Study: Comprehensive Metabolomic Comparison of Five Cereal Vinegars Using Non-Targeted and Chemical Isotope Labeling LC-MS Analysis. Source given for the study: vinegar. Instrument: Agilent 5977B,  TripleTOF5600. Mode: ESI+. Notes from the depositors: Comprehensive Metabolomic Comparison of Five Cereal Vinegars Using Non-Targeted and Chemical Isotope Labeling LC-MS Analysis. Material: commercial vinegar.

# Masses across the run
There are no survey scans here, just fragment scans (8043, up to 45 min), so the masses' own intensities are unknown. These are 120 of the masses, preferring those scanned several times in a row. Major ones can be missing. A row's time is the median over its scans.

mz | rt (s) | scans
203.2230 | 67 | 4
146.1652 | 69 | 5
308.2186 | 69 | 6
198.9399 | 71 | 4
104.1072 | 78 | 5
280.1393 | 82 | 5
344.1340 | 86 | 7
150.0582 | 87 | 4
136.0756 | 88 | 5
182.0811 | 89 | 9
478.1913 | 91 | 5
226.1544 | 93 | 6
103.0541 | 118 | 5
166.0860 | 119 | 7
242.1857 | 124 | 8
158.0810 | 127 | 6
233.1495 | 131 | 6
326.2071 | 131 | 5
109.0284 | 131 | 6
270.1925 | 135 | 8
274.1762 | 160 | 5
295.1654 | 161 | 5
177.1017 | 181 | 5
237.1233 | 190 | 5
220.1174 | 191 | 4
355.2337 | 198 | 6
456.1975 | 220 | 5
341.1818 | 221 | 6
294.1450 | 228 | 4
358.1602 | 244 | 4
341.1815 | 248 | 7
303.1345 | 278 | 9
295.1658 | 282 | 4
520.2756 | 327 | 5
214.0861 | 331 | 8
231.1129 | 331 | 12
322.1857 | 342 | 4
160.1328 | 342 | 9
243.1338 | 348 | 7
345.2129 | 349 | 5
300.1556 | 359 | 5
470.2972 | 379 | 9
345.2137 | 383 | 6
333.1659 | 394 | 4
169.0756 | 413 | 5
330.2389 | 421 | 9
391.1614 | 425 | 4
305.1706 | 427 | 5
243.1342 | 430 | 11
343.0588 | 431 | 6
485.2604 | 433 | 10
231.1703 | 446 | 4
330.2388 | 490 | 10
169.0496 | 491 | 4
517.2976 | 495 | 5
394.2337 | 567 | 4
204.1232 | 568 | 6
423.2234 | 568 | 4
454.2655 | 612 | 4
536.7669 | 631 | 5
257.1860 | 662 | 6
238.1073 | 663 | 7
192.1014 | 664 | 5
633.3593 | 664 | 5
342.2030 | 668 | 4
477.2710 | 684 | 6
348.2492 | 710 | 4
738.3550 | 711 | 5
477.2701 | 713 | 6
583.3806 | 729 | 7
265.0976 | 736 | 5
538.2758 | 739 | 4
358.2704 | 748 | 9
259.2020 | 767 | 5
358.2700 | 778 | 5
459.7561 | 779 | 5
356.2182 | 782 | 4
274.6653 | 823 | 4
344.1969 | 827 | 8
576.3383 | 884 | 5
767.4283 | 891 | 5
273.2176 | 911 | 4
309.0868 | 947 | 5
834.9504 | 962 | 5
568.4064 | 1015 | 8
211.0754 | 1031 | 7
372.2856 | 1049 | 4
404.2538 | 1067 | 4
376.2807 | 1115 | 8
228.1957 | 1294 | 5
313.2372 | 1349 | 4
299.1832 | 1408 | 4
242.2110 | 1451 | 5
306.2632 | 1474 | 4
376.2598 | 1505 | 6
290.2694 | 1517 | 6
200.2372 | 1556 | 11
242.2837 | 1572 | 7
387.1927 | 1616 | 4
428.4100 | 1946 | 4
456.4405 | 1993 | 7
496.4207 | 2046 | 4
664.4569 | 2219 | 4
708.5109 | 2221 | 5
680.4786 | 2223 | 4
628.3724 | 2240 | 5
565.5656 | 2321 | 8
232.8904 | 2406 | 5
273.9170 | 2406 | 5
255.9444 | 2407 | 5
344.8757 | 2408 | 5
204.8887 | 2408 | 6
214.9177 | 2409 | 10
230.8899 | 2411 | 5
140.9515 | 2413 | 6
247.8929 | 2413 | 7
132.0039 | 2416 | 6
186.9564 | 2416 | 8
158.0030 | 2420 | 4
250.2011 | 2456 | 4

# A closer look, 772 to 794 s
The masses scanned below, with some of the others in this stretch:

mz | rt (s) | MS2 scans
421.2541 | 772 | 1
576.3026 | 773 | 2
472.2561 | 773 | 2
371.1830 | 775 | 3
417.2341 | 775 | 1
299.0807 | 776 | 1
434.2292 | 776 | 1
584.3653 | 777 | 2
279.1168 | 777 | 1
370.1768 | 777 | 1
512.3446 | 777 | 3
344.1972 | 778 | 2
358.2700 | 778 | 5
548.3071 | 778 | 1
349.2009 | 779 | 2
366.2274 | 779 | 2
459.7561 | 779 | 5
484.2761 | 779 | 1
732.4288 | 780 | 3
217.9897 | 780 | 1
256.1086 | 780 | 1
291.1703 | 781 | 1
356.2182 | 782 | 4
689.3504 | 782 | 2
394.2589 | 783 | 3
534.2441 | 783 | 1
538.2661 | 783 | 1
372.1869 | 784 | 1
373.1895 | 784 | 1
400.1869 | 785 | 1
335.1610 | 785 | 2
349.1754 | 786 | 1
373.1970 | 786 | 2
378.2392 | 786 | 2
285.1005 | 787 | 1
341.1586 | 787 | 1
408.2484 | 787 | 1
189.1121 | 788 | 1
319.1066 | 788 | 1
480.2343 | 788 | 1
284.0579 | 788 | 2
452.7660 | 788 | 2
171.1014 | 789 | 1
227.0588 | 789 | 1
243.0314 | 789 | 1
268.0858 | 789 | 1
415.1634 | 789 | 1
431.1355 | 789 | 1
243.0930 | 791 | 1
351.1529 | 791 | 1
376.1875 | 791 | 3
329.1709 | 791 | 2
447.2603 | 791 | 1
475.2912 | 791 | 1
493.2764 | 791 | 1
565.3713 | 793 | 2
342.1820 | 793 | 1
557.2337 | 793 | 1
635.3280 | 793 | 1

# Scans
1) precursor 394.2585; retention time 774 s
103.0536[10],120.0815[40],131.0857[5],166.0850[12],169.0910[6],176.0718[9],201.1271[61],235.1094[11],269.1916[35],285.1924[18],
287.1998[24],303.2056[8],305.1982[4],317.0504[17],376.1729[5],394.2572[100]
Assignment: Best ion formula, uncertain: C22H36NO5+. Confidence 0.65.
Peaks:
394.2572 C22H36NO5+ precursor
287.1998 C19H27O2+
269.1916 C19H25O+
201.1271 C14H17O+
176.0718 C10H10NO2+
131.0857 C10H11+
120.0815 C8H10N+
103.0536 C8H7+

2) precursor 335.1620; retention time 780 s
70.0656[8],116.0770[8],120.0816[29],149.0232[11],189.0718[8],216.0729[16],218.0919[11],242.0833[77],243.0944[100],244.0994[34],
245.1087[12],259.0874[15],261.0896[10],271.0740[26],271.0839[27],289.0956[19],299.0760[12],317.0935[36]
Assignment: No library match. No confident formula. Fragments with one fitting formula: 120.0816 C8H10N+, 70.0656 C4H8N+. Commonly read as 120.0816 (phenylalanine immonium), though other structures fit.

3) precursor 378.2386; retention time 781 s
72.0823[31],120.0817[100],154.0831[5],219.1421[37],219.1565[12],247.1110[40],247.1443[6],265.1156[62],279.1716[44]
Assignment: Tentatively Val-Phe-Ile, CCC(C)C(NC(=O)C(Cc1ccccc1)NC(=O)C(N)C(C)C)C(=O)O or a related isomer (C20H31N3O4, [M+H]+).

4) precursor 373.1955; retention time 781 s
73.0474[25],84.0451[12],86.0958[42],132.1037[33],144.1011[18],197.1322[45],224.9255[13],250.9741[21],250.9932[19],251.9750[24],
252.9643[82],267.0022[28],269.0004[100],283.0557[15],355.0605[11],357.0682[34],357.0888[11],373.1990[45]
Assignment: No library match. No confident formula. Fragments with one fitting formula: 86.0958 C5H12N+, 84.0451 C4H6NO+. Commonly read as 86.0958 (leucine or isoleucine immonium), though other structures fit.

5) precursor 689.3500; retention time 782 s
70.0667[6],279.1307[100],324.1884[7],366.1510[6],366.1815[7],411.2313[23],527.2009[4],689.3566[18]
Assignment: Best ion formula, uncertain: C33H49N6O10+. Confidence 0.72.
Peaks:
689.3566 C33H49N6O10+ precursor
527.2009 C27H31N2O9+
366.1815 C21H24N3O3+
324.1884 C11H26N5O6+
279.1307 C9H19N4O6+
Chance of each structure for C33H48N6O10 [M+H]+:
CCC(C)C(NC(=O)C1CCCN1C(=O)C(CCC(=O)O)NC(=O)C(C)N)C(=O)N1CCCC1C(=O)NC(Cc1ccc(O)cc1)C(=O)O: 12%
CC(C)C(N)C(=O)NC(CCC(=O)O)C(=O)N1CCCC1C(=O)NC(C)(C)C(=O)N1CCCC1C(=O)NC(Cc1ccc(O)cc1)C(=O)O: 4%
other: 84%

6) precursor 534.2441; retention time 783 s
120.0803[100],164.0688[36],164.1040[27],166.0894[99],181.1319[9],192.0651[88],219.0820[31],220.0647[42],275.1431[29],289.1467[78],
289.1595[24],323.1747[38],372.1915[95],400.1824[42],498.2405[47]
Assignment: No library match. No confident formula. Losses from the precursor: C6H10O5 to 372.1915. Fragments with one fitting formula: 120.0803 C8H10N+. Commonly read as 120.0803 (phenylalanine immonium), though other structures fit.

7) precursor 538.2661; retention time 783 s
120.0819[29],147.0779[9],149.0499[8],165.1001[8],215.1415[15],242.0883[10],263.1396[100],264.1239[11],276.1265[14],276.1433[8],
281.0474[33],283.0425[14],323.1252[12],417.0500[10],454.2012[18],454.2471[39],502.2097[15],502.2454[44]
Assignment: Best ion formula, uncertain: C28H36N5O6+. Confidence 0.58.
Peaks:
502.2454 C28H32N5O4+
454.2012 C27H26N4O3+•
323.1252 C15H19N2O6+
276.1265 C18H16N2O+•
263.1396 C14H19N2O3+
242.0883 C8H12N5O4+
215.1415 C13H17N3+•
120.0819 C8H10N+

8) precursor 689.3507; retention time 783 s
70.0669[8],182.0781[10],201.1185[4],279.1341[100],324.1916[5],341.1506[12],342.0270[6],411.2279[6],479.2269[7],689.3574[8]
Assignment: Best ion formula, uncertain: C33H49N6O10+. Confidence 0.72.
Peaks:
689.3574 C33H49N6O10+ precursor
411.2279 C24H31N2O4+
324.1916 C16H26N3O4+
279.1341 C14H19N2O4+
182.0781 C4H12N3O5+
Chance of each structure for C33H48N6O10 [M+H]+:
CCC(C)C(NC(=O)C1CCCN1C(=O)C(CCC(=O)O)NC(=O)C(C)N)C(=O)N1CCCC1C(=O)NC(Cc1ccc(O)cc1)C(=O)O: 13%
CC(C)C(N)C(=O)NC(CCC(=O)O)C(=O)N1CCCC1C(=O)NC(C)(C)C(=O)N1CCCC1C(=O)NC(Cc1ccc(O)cc1)C(=O)O: 4%
other: 83%

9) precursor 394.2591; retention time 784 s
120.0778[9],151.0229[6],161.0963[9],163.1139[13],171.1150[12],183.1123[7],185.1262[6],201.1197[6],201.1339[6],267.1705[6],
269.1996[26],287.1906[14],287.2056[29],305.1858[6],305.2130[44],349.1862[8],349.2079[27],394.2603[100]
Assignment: Best ion formula, uncertain: C22H36NO5+.

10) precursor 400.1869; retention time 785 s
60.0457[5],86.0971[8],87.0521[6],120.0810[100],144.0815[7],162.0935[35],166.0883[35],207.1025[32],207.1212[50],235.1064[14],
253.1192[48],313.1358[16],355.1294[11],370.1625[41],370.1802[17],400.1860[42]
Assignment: Likely formula C21H25N3O5 ([M+H]+, ion C21H26N3O5+). Confidence 0.81.
Peaks:
400.1860 C21H26N3O5+ precursor
355.1294 C19H19N2O5+
253.1192 C12H17N2O4+
207.1025 C12H15O3+
144.0815 C10H10N+
120.0810 C8H10N+
86.0971 C5H12N+
Chance of each structure for C21H25N3O5 [M+H]+:
Phe-Ser-Phe, NC(Cc1ccccc1)C(=O)NC(CO)C(=O)NC(Cc1ccccc1)C(=O)O: 43%
Ser-Phe-Phe, NC(CO)C(=O)NC(Cc1ccccc1)C(=O)NC(Cc1ccccc1)C(=O)O: 10%
Phe-Phe-Ser, NC(Cc1ccccc1)C(=O)NC(Cc1ccccc1)C(=O)NC(CO)C(=O)O: 4%
NC(Cc1ccccc1)C(=O)OCC(N)C(=O)OC(=O)C(N)Cc1ccccc1: 3%
other: 40%

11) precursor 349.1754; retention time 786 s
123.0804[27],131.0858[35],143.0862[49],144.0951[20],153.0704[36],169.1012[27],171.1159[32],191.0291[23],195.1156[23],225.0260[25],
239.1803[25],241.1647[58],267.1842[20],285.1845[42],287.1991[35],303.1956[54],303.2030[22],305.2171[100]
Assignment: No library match. No confident formula. Fragments with one fitting formula: 169.1012 C13H13+, 143.0862 C11H11+, 131.0858 C10H11+.

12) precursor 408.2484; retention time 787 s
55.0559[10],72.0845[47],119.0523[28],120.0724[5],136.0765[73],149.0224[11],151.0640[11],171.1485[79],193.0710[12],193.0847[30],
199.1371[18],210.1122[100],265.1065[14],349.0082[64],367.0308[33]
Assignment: Best ion formula, uncertain: C21H34N3O5+. Confidence 0.89.
Peaks:
265.1065 C14H17O5+
210.1122 C11H16NO3+
193.0847 C9H11N3O2+•
171.1485 C9H19N2O+
151.0640 C8H9NO2+•
136.0765 C8H10NO+
Chance of each structure for C21H33N3O5 [M+H]+:
CCOC(=O)C(Cc1ccc(O)cc1)NC(=O)C(NC(=O)C(N)C(C)C)C(C)C (in silico): 10%
Tyr-Leu-Leu, CC(C)CC(NC(=O)C(CC(C)C)NC(=O)C(N)Cc1ccc(O)cc1)C(=O)O: 4%
Tyr-Leu-Ile, CCC(C)C(NC(=O)C(CC(C)C)NC(=O)C(N)Cc1ccc(O)cc1)C(=O)O: 3%
other: 83%

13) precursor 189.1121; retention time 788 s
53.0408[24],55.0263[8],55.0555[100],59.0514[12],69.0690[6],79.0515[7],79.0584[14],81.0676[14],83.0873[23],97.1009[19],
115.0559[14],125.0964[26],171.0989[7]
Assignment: The ion is C9H17O4+. Another ion of the same compound would help confirm this.

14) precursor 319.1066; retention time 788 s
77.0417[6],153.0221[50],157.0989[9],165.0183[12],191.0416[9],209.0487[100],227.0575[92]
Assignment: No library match. Ranked ion formulas (unconfirmed): C11H19N4O5S+, score 0.17.

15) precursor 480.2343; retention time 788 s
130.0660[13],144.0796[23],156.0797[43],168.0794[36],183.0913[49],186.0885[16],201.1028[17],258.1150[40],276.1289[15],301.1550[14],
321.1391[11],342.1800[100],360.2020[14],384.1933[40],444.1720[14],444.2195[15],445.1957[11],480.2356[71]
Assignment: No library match. No confident formula. Fragments with one fitting formula: 130.0660 C9H8N+.

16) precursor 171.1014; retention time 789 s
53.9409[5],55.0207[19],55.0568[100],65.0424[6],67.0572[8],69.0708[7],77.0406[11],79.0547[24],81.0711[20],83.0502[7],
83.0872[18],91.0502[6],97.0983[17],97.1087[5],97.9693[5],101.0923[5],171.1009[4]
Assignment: The ion is C9H15O3+. This scan alone may not settle the call. Much of the strong signal is not assigned to this ion.

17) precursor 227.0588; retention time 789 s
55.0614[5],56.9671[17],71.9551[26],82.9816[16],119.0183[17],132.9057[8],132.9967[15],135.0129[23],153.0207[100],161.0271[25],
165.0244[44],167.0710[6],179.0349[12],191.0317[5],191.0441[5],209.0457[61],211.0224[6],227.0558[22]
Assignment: Likely calcium adduct ion: CaC9H15O4+. Confidence 0.86.

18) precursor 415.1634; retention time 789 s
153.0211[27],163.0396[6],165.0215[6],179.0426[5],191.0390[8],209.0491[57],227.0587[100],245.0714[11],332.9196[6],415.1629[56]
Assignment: Reads as metal adduct ion. Confidence 0.53.

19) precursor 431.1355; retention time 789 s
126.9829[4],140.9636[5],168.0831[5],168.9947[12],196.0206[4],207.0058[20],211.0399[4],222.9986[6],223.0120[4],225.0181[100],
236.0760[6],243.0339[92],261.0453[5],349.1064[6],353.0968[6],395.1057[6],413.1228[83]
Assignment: Likely iron adduct ion: FeC18H31O8+. Confidence 0.52.

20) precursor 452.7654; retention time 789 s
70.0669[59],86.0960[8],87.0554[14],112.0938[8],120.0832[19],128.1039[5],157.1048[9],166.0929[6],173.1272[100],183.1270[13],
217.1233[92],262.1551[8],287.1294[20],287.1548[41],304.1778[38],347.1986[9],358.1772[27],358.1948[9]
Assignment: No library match. No confident formula. Fragments with one fitting formula: 87.0554 C3H7N2O+, 86.0960 C5H12N+.

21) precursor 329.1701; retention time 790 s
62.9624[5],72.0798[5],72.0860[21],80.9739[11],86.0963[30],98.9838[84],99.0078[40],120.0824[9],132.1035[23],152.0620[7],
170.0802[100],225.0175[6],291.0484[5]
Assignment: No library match. No confident formula. Fragments with one fitting formula: 99.0078 C4H3O3+, 86.0963 C5H12N+. Commonly read as 86.0963 (leucine or isoleucine immonium), though other structures fit.

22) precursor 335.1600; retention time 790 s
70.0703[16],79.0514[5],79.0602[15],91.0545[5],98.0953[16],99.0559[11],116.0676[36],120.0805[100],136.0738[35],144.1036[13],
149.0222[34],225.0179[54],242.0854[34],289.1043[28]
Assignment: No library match. No confident formula. Fragments with one fitting formula: 120.0805 C8H10N+, 99.0559 C4H7N2O+, 91.0545 C7H7+. Commonly read as 120.0805 (phenylalanine immonium), though other structures fit.

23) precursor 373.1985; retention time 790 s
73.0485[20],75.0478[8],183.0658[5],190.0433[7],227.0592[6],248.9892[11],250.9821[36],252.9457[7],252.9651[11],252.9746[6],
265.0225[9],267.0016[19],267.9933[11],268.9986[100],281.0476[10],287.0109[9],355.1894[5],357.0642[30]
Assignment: Best ion formula, uncertain: C20H30NaO5+. Much of the strong signal is not assigned to this ion.

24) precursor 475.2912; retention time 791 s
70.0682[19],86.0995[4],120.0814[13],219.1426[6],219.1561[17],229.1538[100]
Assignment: The ion is C25H39N4O5+. This scan alone may not settle the call. Confidence 0.97.
Peaks:
229.1538 C11H21N2O3+
120.0814 C8H10N+

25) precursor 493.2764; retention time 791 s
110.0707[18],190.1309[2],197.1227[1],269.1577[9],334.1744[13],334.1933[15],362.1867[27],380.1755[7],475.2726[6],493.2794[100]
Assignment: Best ion formula, uncertain: C23H37N6O6+. Confidence 0.63.
Peaks:
493.2794 C23H37N6O6+ precursor
362.1867 C22H24N3O2+
334.1933 C21H24N3O+
334.1744 C12H24N5O6+
269.1577 C7H21N6O5+
190.1309 C6H16N5O2+
110.0707 C5H8N3+
Chance of each structure for C23H36N6O6 [M+H]+:
CCC(C)C(NC(=O)C(Cc1cnc[nH]1)NC(=O)C(CC(C)C)NC(=O)C1CCC(=O)N1)C(=O)O (in silico): 12%
other: 88%

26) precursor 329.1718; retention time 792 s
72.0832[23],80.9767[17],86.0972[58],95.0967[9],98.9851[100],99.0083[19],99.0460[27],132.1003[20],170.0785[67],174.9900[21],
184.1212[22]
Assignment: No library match. No confident formula. Fragments with one fitting formula: 99.0083 C4H3O3+, 86.0972 C5H12N+. Commonly read as 86.0972 (leucine or isoleucine immonium), though other structures fit.

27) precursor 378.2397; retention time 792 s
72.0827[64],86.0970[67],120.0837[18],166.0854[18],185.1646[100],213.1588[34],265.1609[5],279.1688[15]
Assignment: Tentatively Ile-Val-Phe, CCC(C)C(N)C(=O)NC(C(=O)NC(Cc1ccccc1)C(=O)O)C(C)C or a related isomer (C20H31N3O4, [M+H]+). This scan alone may not settle the call. Confidence 0.51.
Peaks:
185.1646 C10H21N2O+
86.0970 C5H12N+
Chance of each structure for C20H31N3O4 [M+H]+:
Ile-Val-Phe, CCC(C)C(N)C(=O)NC(C(=O)NC(Cc1ccccc1)C(=O)O)C(C)C: 32%
Leu-Val-Phe, CC(C)CC(N)C(=O)NC(C(=O)NC(Cc1ccccc1)C(=O)O)C(C)C: 3%
other: 65%

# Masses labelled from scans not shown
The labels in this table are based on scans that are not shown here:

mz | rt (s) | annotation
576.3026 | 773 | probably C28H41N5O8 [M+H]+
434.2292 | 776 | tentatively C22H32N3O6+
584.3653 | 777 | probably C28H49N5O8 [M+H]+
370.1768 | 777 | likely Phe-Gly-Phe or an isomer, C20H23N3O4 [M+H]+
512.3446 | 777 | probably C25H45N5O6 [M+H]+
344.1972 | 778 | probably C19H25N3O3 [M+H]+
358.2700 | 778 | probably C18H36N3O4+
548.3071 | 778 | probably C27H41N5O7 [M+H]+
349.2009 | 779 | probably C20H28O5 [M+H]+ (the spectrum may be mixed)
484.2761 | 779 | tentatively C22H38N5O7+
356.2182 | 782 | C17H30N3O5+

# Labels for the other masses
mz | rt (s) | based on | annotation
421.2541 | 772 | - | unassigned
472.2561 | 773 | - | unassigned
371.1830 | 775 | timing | probably [M+Na]+ of the molecule that gives 349.2009 (C20H28O5)
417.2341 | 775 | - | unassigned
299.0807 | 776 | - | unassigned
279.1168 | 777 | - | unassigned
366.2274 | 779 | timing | probably [M+NH4]+ of the molecule that gives 349.2009 (C20H28O5)
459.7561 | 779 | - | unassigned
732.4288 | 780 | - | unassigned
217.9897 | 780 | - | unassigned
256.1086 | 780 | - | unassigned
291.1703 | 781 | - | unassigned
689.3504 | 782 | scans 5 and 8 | tentatively C33H49N6O10+
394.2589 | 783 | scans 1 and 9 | tentatively C22H36NO5+
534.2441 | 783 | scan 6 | unassigned
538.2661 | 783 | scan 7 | tentatively C28H36N5O6+
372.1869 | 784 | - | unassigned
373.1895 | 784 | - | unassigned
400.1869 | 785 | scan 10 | probably C21H25N3O5 [M+H]+
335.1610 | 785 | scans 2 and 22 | unassigned
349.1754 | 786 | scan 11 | unassigned
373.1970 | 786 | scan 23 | tentatively C20H30NaO5+ (the spectrum may be mixed)
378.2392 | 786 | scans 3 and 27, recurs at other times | tentatively Val-Phe-Ile or an isomer, C20H31N3O4 [M+H]+ (perhaps background, or a peak's tail)
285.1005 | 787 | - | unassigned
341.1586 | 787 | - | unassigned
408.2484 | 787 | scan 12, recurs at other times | tentatively C21H34N3O5+ (perhaps background, or a peak's tail)
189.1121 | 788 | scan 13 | probably C9H17O4+
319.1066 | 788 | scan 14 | unassigned
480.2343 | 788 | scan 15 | unassigned
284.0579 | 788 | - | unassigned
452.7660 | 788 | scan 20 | unassigned
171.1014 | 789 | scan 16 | probably C9H15O3+ (the spectrum may be mixed)
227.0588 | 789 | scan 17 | probably a calcium adduct ion
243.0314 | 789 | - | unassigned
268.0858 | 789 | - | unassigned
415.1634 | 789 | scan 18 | probably a metal adduct ion
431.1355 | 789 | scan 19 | probably an iron adduct ion
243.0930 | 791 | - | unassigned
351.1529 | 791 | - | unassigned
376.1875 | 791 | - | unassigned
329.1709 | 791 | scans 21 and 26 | unassigned
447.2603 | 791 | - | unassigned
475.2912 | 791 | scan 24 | probably C25H39N4O5+
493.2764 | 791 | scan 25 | tentatively C23H37N6O6+
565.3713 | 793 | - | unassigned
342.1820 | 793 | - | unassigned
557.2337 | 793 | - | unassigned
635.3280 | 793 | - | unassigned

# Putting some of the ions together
- At 779 s, 3 masses probably come from one molecule, C20H28O5: 349.2009 [M+H]+, 371.1830 [M+Na]+ and 366.2274 [M+NH4]+.